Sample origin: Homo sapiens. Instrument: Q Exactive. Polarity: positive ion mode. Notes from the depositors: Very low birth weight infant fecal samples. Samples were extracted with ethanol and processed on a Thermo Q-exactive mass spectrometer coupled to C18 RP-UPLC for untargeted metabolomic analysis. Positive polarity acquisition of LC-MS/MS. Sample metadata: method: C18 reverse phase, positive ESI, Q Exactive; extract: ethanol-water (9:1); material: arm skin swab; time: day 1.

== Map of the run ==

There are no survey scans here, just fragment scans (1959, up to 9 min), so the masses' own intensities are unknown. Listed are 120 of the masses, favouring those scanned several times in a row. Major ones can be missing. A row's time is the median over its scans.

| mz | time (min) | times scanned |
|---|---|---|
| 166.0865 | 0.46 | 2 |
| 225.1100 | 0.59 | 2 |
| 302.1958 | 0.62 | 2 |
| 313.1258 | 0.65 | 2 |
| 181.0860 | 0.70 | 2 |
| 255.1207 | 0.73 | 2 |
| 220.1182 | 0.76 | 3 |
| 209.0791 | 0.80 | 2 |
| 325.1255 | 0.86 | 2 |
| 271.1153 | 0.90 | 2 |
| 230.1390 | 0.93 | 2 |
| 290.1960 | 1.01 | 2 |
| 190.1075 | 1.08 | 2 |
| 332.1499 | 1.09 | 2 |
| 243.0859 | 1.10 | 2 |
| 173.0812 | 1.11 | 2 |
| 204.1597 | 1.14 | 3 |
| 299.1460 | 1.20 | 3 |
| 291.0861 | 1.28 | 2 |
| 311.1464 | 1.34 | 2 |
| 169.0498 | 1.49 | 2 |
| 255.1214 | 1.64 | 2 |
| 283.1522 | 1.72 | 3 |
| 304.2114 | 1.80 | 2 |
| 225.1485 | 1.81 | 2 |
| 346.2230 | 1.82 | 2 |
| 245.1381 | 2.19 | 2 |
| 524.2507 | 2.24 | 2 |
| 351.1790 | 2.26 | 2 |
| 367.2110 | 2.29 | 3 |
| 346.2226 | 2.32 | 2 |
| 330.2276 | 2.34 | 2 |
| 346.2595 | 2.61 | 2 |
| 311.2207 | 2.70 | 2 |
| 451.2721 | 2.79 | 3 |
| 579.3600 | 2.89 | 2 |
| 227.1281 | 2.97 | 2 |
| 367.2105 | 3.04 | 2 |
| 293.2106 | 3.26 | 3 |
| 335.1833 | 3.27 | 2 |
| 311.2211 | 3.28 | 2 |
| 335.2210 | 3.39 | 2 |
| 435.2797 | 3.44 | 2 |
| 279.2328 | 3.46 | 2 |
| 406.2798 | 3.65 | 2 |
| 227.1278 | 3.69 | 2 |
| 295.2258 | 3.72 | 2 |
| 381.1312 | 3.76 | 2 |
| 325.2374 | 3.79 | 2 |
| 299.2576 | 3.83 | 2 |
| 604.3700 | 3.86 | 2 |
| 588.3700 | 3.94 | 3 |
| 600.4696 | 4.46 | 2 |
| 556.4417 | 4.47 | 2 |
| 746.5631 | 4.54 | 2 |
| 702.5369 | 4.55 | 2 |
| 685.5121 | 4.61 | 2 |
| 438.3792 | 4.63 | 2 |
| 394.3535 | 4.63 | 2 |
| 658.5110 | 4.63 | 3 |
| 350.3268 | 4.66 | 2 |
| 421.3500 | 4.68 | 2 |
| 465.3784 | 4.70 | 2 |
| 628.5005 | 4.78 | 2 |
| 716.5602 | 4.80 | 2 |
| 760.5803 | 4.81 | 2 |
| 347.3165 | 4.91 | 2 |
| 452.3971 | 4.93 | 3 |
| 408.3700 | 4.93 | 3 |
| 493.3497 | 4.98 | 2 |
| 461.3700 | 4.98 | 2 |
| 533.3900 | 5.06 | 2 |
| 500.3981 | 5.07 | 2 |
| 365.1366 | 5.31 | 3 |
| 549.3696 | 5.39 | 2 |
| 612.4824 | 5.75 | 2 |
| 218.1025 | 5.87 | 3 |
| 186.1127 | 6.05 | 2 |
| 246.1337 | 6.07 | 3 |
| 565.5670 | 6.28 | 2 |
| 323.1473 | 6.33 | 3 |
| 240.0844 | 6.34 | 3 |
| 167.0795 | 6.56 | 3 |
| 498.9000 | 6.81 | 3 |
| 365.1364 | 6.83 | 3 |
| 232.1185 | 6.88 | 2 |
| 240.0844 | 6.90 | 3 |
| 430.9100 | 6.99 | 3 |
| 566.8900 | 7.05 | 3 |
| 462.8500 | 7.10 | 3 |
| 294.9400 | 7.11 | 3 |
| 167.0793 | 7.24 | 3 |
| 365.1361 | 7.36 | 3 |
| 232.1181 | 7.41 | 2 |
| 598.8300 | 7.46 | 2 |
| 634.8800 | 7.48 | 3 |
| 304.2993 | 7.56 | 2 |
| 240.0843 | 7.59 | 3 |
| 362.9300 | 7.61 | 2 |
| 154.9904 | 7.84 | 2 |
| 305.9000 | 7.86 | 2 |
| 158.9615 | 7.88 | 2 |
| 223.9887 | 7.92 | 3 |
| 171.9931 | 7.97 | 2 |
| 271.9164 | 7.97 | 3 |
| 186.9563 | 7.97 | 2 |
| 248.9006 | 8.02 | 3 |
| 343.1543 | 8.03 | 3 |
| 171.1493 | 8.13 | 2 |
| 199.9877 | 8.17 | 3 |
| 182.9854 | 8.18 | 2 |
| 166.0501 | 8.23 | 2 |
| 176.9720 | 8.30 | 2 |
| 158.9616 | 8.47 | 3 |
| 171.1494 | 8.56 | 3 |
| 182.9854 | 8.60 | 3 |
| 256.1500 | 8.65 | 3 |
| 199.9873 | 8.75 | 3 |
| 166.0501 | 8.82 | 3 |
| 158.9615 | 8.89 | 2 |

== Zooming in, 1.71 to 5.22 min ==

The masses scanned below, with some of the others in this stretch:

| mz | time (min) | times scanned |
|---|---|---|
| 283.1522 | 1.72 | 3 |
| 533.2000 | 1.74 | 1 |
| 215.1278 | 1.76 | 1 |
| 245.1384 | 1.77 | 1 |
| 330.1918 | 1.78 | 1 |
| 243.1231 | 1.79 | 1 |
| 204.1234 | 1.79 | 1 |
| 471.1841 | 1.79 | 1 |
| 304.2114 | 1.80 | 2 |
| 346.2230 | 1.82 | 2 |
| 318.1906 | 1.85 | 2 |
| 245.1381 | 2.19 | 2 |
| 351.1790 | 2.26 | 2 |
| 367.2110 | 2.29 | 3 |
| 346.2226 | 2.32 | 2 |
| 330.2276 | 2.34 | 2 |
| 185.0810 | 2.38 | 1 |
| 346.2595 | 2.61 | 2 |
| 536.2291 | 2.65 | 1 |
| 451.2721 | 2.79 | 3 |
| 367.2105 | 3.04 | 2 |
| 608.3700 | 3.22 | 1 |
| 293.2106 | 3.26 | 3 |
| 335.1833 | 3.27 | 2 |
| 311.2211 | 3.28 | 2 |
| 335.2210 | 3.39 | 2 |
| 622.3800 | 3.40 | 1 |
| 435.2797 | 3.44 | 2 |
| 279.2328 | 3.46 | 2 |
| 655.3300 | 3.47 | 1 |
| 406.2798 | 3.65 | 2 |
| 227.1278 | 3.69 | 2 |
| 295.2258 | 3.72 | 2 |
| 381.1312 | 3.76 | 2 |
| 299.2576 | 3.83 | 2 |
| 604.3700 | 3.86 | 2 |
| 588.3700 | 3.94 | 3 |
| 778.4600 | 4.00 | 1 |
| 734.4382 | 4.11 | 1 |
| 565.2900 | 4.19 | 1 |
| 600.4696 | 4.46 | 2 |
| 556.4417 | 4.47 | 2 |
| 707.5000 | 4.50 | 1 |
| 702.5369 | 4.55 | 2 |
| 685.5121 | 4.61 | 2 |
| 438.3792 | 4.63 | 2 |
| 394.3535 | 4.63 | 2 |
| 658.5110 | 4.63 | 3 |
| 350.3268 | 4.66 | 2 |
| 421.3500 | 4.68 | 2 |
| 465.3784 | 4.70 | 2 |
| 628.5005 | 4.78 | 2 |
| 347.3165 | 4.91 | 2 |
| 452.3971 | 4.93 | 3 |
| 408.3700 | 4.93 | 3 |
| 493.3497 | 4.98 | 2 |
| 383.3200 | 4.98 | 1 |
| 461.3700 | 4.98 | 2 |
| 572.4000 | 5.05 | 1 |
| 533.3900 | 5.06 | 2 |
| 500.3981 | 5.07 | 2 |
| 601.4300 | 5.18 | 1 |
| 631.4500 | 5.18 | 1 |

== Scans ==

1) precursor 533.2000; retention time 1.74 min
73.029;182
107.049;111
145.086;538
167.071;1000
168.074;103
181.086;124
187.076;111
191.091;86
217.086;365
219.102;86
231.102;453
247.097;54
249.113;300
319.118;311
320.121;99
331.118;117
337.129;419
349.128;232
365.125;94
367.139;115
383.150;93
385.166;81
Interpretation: By mass alone: 145.086 C7H13O3+, 107.049 C7H7O+, 73.029 C3H5O2+. Candidate ion formulas, none certain: C27H33O11+, score 0.26.

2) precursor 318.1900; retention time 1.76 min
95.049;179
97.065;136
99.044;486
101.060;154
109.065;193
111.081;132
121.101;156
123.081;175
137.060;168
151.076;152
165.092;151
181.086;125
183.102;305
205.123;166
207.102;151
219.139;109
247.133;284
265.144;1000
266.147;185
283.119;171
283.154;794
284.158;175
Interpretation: Likely formula C15H24O6 ([M+NH4]+, ion C15H28NO6+).
Assigned peaks: m/z 95.049 C6H7O+ | m/z 97.065 C6H9O+ | m/z 99.044 C5H7O2+ | m/z 101.060 C5H9O2+ | m/z 109.065 C7H9O+ | m/z 111.081 C7H11O+ | m/z 137.060 C8H9O2+ | m/z 151.076 C9H11O2+ | m/z 165.092 C10H13O2+ | m/z 183.102 C10H15O3+ | m/z 205.123 C13H17O2+ | m/z 207.102 C12H15O3+ | m/z 219.139 C14H19O2+ | m/z 247.133 C15H19O3+ | m/z 265.144 C15H21O4+ | m/z 283.154 C15H23O5+

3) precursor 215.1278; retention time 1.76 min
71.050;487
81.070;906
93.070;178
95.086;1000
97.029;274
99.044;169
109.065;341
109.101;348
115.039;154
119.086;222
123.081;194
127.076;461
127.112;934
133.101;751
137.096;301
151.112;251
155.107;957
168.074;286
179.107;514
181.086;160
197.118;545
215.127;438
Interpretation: Composition C11H19O4+; not identified further.
Assigned peaks: m/z 71.050 C4H7O+ | m/z 81.070 C6H9+ | m/z 93.070 C7H9+ | m/z 95.086 C7H11+ | m/z 97.029 C5H5O2+ | m/z 99.044 C5H7O2+ | m/z 109.065 C7H9O+ | m/z 109.101 C8H13+ | m/z 115.039 C5H7O3+ | m/z 119.086 C9H11+ | m/z 127.076 C7H11O2+ | m/z 127.112 C8H15O+ | m/z 133.101 C10H13+ | m/z 137.096 C9H13O+ | m/z 151.112 C10H15O+ | m/z 155.107 C9H15O2+ | m/z 179.107 C11H15O2+ | m/z 181.086 C10H13O3+ | m/z 197.118 C11H17O3+ | m/z 215.127 C11H19O4+ (precursor)

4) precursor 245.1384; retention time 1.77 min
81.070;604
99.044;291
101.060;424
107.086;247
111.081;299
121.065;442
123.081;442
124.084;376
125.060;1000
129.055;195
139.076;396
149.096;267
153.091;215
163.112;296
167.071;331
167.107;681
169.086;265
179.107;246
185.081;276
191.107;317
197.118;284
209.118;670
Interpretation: Ion formula probably C12H21O5+.
Assigned peaks: m/z 81.070 C6H9+ | m/z 99.044 C5H7O2+ | m/z 101.060 C5H9O2+ | m/z 107.086 C8H11+ | m/z 111.081 C7H11O+ | m/z 121.065 C8H9O+ | m/z 125.060 C7H9O2+ | m/z 129.055 C6H9O3+ | m/z 139.076 C8H11O2+ | m/z 149.096 C10H13O+ | m/z 153.091 C9H13O2+ | m/z 163.112 C11H15O+ | m/z 167.071 C9H11O3+ | m/z 167.107 C10H15O2+ | m/z 169.086 C9H13O3+ | m/z 179.107 C11H15O2+ | m/z 185.081 C9H13O4+ | m/z 191.107 C12H15O2+ | m/z 197.118 C11H17O3+ | m/z 209.118 C12H17O3+

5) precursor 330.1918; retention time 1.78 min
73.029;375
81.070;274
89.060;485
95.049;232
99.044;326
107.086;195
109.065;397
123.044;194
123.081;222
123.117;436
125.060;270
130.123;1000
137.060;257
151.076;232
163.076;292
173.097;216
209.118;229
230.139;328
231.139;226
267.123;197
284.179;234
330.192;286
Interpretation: Composition C16H28NO6+; not identified further.
Assigned peaks: m/z 73.029 C3H5O2+ | m/z 81.070 C6H9+ | m/z 89.060 C4H9O2+ | m/z 95.049 C6H7O+ | m/z 99.044 C5H7O2+ | m/z 107.086 C8H11+ | m/z 109.065 C7H9O+ | m/z 123.044 C7H7O2+ | m/z 123.117 C9H15+ | m/z 125.060 C7H9O2+ | m/z 137.060 C8H9O2+ | m/z 151.076 C9H11O2+ | m/z 163.076 C10H11O2+ | m/z 173.097 C12H13O+ | m/z 209.118 C12H17O3+ | m/z 230.139 C11H20NO4+ | m/z 231.139 C15H19O2+ | m/z 267.123 C14H19O5+ | m/z 330.192 C16H28NO6+ (precursor)

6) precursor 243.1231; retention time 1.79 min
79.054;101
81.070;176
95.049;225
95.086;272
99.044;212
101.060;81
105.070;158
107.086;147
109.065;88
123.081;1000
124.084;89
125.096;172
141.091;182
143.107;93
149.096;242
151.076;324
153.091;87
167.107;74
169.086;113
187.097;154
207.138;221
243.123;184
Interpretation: Composition C12H19O5+; not identified further.
Assigned peaks: m/z 79.054 C6H7+ | m/z 81.070 C6H9+ | m/z 95.049 C6H7O+ | m/z 95.086 C7H11+ | m/z 99.044 C5H7O2+ | m/z 101.060 C5H9O2+ | m/z 105.070 C8H9+ | m/z 107.086 C8H11+ | m/z 109.065 C7H9O+ | m/z 141.091 C8H13O2+ | m/z 143.107 C8H15O2+ | m/z 149.096 C10H13O+ | m/z 151.076 C9H11O2+ | m/z 153.091 C9H13O2+ | m/z 167.107 C10H15O2+ | m/z 169.086 C9H13O3+ | m/z 187.097 C9H15O4+ | m/z 243.123 C12H19O5+ (precursor)

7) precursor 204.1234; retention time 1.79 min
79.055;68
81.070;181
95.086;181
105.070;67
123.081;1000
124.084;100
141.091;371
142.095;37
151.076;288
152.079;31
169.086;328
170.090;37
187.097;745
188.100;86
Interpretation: Composition C9H18NO4+; not identified further.
Assigned peaks: m/z 79.055 C6H7+ | m/z 81.070 C6H9+ | m/z 95.086 C7H11+ | m/z 105.070 C8H9+ | m/z 141.091 C8H13O2+ | m/z 151.076 C9H11O2+ | m/z 169.086 C9H13O3+ | m/z 187.097 C9H15O4+

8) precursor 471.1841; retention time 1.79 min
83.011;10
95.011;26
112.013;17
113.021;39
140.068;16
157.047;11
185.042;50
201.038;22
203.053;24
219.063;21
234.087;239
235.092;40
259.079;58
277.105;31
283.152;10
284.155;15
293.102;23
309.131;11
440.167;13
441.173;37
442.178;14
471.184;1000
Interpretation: Likely formula C20H32O11 ([M+Na]+, ion C20H32NaO11+). Class: Benzene and substituted derivatives.
Assigned peaks: m/z 83.011 C2H4NaO2+ | m/z 95.011 C3H4NaO2+ | m/z 113.021 C3H6NaO3+ | m/z 157.047 C5H10NaO4+ | m/z 185.042 C6H10NaO5+ | m/z 201.038 C6H10NaO6+ | m/z 203.053 C6H12NaO6+ | m/z 219.063 C10H12NaO4+ | m/z 234.087 C11H15NaO4+• | m/z 259.079 C9H16NaO7+ | m/z 277.105 C13H18NaO5+ | m/z 283.152 C13H24NaO5+ | m/z 293.102 C13H18NaO6+ | m/z 309.131 C14H22NaO6+ | m/z 441.173 C19H30NaO10+ | m/z 471.184 C20H32NaO11+ (precursor)
Chance of each structure for C20H32O11 [M+Na]+: COc1cc(CCCO)cc(OC)c1OC(CO)COC1OC(CO)C(O)C(O)C1O (in silico) 19% | COc1cc(OC(CO)COC2OC(CO)C(O)C(O)C2O)c(OC)cc1CCCO 13% | none of these 68%

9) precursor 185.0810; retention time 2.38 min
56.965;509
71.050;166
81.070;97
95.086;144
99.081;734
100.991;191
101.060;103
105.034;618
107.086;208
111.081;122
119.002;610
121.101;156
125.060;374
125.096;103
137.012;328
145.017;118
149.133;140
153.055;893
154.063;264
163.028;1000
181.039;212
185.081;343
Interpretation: Likely formula C9H12O4 ([M+H]+, ion C9H13O4+).
Assigned peaks: m/z 71.050 C4H7O+ | m/z 81.070 C6H9+ | m/z 95.086 C7H11+ | m/z 99.081 C6H11O+ | m/z 101.060 C5H9O2+ | m/z 105.034 C7H5O+ | m/z 107.086 C8H11+ | m/z 111.081 C7H11O+ | m/z 125.060 C7H9O2+ | m/z 153.055 C8H9O3+ | m/z 154.063 C8H10O3+• | m/z 185.081 C9H13O4+ (precursor)

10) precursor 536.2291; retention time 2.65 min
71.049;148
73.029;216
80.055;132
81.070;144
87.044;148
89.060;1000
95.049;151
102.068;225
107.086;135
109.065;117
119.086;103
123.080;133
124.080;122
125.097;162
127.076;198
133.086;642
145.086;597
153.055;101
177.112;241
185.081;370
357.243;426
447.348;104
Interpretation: By mass alone: 145.086 C7H13O3+, 133.086 C6H13O3+, 127.076 C7H11O2+, 119.086 C9H11+, 107.086 C8H11+, 89.060 C4H9O2+, 87.044 C4H7O2+, 81.070 C6H9+, 73.029 C3H5O2+, 71.049 C4H7O+. Possible markers: 133.086 (polyethylene glycol unit), 89.060 (polyethylene glycol unit). Candidate ion formulas, none certain: C27H38NO8S+, score 0.09.

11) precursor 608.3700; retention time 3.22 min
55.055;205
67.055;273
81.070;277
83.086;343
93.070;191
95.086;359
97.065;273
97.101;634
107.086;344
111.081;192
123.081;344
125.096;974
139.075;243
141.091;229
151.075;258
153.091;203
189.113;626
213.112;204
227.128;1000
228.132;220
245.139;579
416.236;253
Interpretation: By mass alone: 141.091 C8H13O2+, 107.086 C8H11+, 97.101 C7H13+, 97.065 C6H9O+, 95.086 C7H11+, 93.070 C7H9+, 83.086 C6H11+, 81.070 C6H9+, 67.055 C5H7+, 55.055 C4H7+.

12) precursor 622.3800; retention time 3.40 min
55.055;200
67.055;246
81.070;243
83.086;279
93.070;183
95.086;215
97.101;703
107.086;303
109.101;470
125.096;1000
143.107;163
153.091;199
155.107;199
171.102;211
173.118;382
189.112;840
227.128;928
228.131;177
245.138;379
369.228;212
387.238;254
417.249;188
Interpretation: Likely formula C30H52O12 ([M+NH4]+, ion C30H56NO12+). This scan alone may not settle the call.
Assigned peaks: m/z 55.055 C4H7+ | m/z 67.055 C5H7+ | m/z 81.070 C6H9+ | m/z 83.086 C6H11+ | m/z 93.070 C7H9+ | m/z 95.086 C7H11+ | m/z 97.101 C7H13+ | m/z 107.086 C8H11+ | m/z 109.101 C8H13+ | m/z 143.107 C8H15O2+ | m/z 153.091 C9H13O2+ | m/z 155.107 C9H15O2+ | m/z 171.102 C9H15O3+ | m/z 173.118 C9H17O3+ | m/z 189.112 C9H17O4+ | m/z 227.128 C12H19O4+ | m/z 245.138 C12H21O5+ | m/z 369.228 C20H33O6+ | m/z 387.238 C20H35O7+ | m/z 417.249 C21H37O8+

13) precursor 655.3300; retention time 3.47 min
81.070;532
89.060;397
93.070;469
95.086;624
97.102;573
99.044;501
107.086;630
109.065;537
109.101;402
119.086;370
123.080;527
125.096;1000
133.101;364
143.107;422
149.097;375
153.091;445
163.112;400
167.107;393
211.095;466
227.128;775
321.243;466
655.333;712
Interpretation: Ion formula probably C31H52NaO13+.
Assigned peaks: m/z 81.070 C6H9+ | m/z 89.060 C4H9O2+ | m/z 93.070 C7H9+ | m/z 95.086 C7H11+ | m/z 97.102 C7H13+ | m/z 99.044 C5H7O2+ | m/z 107.086 C8H11+ | m/z 109.065 C7H9O+ | m/z 109.101 C8H13+ | m/z 119.086 C9H11+ | m/z 133.101 C10H13+ | m/z 143.107 C8H15O2+ | m/z 149.097 C10H13O+ | m/z 153.091 C9H13O2+ | m/z 163.112 C11H15O+ | m/z 167.107 C10H15O2+ | m/z 211.095 C9H16NaO4+ | m/z 227.128 C12H19O4+ | m/z 321.243 C20H33O3+ | m/z 655.333 C31H52NaO13+ (precursor)

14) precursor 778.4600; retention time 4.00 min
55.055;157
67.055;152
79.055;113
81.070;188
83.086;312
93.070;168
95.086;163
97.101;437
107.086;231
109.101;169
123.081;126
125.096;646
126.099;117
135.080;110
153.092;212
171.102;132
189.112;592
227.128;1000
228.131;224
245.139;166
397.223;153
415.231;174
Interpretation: By mass alone: 109.101 C8H13+, 107.086 C8H11+, 97.101 C7H13+, 95.086 C7H11+, 93.070 C7H9+, 83.086 C6H11+, 81.070 C6H9+, 79.055 C6H7+, 67.055 C5H7+, 55.055 C4H7+.

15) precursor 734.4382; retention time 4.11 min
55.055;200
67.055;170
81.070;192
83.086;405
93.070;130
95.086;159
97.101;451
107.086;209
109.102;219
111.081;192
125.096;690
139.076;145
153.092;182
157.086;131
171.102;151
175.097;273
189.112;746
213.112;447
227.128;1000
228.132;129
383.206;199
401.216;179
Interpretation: By mass alone: 171.102 C9H15O3+, 109.102 C8H13+, 107.086 C8H11+, 97.101 C7H13+, 95.086 C7H11+, 93.070 C7H9+, 83.086 C6H11+, 81.070 C6H9+, 67.055 C5H7+, 55.055 C4H7+. Candidate ion formulas, none certain: C40H65NO9P+, score 0.16.

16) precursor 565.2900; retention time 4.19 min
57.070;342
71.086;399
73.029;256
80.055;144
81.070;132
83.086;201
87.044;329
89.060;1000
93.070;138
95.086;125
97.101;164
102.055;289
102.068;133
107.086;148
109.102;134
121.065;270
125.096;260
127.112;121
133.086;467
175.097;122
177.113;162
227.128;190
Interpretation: By mass alone: 133.086 C6H13O3+, 127.112 C8H15O+, 109.102 C8H13+, 107.086 C8H11+, 102.055 C4H8NO2+, 97.101 C7H13+, 95.086 C7H11+, 93.070 C7H9+, 89.060 C4H9O2+, 87.044 C4H7O2+, 83.086 C6H11+, 81.070 C6H9+, 73.029 C3H5O2+, 71.086 C5H11+, 57.070 C4H9+. Possible markers: 133.086 (polyethylene glycol unit), 89.060 (polyethylene glycol unit).

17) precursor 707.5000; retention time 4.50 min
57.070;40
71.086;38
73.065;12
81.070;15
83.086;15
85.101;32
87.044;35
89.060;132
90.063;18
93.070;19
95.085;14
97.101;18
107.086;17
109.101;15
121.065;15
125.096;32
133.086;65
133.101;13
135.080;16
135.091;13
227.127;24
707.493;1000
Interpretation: By mass alone: 133.101 C10H13+, 121.065 C8H9O+, 109.101 C8H13+, 107.086 C8H11+, 97.101 C7H13+, 95.085 C7H11+, 93.070 C7H9+, 89.060 C4H9O2+, 87.044 C4H7O2+, 85.101 C6H13+, 83.086 C6H11+, 81.070 C6H9+, 73.065 C4H9O+, 71.086 C5H11+, 57.070 C4H9+. Possible markers: 89.060 (polyethylene glycol unit).

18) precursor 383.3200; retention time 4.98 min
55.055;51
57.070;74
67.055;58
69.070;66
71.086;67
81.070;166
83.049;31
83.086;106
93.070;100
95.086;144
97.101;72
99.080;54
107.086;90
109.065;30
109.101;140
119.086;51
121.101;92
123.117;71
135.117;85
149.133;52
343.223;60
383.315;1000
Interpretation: By mass alone: 149.133 C11H17+, 135.117 C10H15+, 123.117 C9H15+, 119.086 C9H11+, 109.101 C8H13+, 109.065 C7H9O+, 107.086 C8H11+, 97.101 C7H13+, 95.086 C7H11+, 93.070 C7H9+, 83.086 C6H11+, 83.049 C5H7O+, 81.070 C6H9+, 71.086 C5H11+, 69.070 C5H9+, 67.055 C5H7+, 57.070 C4H9+, 55.055 C4H7+.

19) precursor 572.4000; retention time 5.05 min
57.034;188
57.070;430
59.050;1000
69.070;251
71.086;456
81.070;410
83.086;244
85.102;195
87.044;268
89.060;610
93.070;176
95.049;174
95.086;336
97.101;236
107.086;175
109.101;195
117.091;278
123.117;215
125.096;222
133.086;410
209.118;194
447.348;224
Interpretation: Ion formula probably C40H50N3+. Another ion of the same compound would help confirm this.

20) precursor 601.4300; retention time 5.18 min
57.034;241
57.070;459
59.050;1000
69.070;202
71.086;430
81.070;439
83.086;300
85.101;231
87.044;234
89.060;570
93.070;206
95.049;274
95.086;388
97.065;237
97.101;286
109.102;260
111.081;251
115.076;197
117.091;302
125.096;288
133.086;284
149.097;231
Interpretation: Candidate ion formulas, none certain: C33H61O9+, score 0.66. Top candidate: [M+H]+ of C33H60O9. If C33H61O9+: assigned product ions: 149.097 C10H13O+, 117.091 C6H13O2+, 115.076 C6H11O2+, 111.081 C7H11O+, 109.102 C8H13+, 97.101 C7H13+, 97.065 C6H9O+, 95.086 C7H11+, 95.049 C6H7O+, 93.070 C7H9+, 87.044 C4H7O2+, 85.101 C6H13+, 83.086 C6H11+, 81.070 C6H9+, 71.086 C5H11+, 69.070 C5H9+, 59.050 C3H7O+, 57.070 C4H9+, 57.034 C3H5O+.

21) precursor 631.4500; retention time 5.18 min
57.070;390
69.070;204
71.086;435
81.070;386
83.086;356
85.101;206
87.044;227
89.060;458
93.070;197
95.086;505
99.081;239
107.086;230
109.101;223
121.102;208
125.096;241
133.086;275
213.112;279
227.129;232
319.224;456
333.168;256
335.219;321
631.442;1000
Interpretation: By mass alone: 133.086 C6H13O3+, 109.101 C8H13+, 107.086 C8H11+, 95.086 C7H11+, 93.070 C7H9+, 89.060 C4H9O2+, 87.044 C4H7O2+, 85.101 C6H13+, 83.086 C6H11+, 81.070 C6H9+, 71.086 C5H11+, 69.070 C5H9+, 57.070 C4H9+. Possible markers: 133.086 (polyethylene glycol unit), 89.060 (polyethylene glycol unit).

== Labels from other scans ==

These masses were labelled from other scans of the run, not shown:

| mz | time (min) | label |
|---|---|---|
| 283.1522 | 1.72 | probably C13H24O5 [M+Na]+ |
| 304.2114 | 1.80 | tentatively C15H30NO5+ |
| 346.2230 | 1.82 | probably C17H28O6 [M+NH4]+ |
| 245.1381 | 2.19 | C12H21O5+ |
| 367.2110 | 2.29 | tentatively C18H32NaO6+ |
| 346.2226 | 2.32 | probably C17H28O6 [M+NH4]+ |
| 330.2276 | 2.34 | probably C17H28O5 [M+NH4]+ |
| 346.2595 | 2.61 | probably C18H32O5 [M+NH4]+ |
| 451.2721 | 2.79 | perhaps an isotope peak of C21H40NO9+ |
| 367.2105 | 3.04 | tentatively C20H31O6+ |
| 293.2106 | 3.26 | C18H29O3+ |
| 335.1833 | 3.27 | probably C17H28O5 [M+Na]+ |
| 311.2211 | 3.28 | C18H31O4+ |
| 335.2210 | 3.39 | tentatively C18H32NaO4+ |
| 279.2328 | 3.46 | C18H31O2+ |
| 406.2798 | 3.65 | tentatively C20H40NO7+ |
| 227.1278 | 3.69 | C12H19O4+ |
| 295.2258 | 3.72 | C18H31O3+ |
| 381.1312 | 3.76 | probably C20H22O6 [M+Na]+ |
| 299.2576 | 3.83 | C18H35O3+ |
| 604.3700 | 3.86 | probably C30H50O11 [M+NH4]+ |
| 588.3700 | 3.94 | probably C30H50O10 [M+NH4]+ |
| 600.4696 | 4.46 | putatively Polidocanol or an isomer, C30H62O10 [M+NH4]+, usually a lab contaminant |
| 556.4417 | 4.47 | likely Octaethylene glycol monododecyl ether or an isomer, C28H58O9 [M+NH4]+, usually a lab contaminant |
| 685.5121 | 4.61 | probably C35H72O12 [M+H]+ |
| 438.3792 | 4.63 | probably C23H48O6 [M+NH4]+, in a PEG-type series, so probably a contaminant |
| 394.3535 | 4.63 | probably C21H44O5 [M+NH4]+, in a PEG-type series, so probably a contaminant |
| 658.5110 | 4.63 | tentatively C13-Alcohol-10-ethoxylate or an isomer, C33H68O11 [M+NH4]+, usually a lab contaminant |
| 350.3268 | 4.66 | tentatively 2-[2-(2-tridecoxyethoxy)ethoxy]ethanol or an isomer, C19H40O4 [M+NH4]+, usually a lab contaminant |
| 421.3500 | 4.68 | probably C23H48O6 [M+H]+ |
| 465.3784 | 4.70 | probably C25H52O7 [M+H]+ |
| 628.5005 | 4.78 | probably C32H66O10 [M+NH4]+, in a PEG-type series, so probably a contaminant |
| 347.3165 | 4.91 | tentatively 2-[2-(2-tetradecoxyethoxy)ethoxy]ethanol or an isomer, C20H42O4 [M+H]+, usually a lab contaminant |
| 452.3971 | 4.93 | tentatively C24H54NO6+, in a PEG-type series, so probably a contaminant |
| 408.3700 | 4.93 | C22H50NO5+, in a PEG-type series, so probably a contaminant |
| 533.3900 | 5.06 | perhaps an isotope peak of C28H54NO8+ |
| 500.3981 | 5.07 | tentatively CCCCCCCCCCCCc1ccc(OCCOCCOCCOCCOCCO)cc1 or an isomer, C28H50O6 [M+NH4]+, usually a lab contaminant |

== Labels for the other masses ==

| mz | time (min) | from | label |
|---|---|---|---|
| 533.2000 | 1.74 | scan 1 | unassigned |
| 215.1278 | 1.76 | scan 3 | C11H19O4+ |
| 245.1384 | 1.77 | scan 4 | tentatively C12H21O5+ |
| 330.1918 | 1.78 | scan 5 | C16H28NO6+ |
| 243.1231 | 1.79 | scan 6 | C12H19O5+ |
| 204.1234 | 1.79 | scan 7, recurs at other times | C9H18NO4+ (perhaps background, or a peak's tail) |
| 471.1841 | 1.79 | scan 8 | probably C20H32O11 [M+Na]+ |
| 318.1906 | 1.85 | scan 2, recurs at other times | probably C15H24O6 [M+NH4]+ (perhaps background, or a peak's tail) |
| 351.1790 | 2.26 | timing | probably [M+Na]+ of the molecule that gives 346.2226 (C17H28O6) |
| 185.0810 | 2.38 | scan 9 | probably C9H12O4 [M+H]+ |
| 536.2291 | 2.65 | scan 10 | unassigned |
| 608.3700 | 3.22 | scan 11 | unassigned |
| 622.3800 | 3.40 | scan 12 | probably C30H52O12 [M+NH4]+ |
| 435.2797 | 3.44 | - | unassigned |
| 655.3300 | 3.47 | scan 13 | tentatively C31H52NaO13+ |
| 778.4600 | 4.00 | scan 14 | unassigned |
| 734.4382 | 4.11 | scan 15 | unassigned |
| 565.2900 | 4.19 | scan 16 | unassigned |
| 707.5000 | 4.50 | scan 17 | unassigned |
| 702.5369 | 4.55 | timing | probably [M+NH4]+ of the molecule that gives 685.5121 (C35H72O12) |
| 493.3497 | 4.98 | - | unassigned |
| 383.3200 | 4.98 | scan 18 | unassigned |
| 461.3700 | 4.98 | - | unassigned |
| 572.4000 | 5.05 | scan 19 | tentatively C40H50N3+ |
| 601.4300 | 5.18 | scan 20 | unassigned |
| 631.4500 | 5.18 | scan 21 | unassigned |

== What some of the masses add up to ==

- At 2.32 min, 2 masses probably come from one molecule, C17H28O6: 346.2226 [M+NH4]+ and 351.1790 [M+Na]+.
- At 4.61 min, 2 masses probably come from one molecule, C35H72O12: 685.5121 [M+H]+ and 702.5369 [M+NH4]+.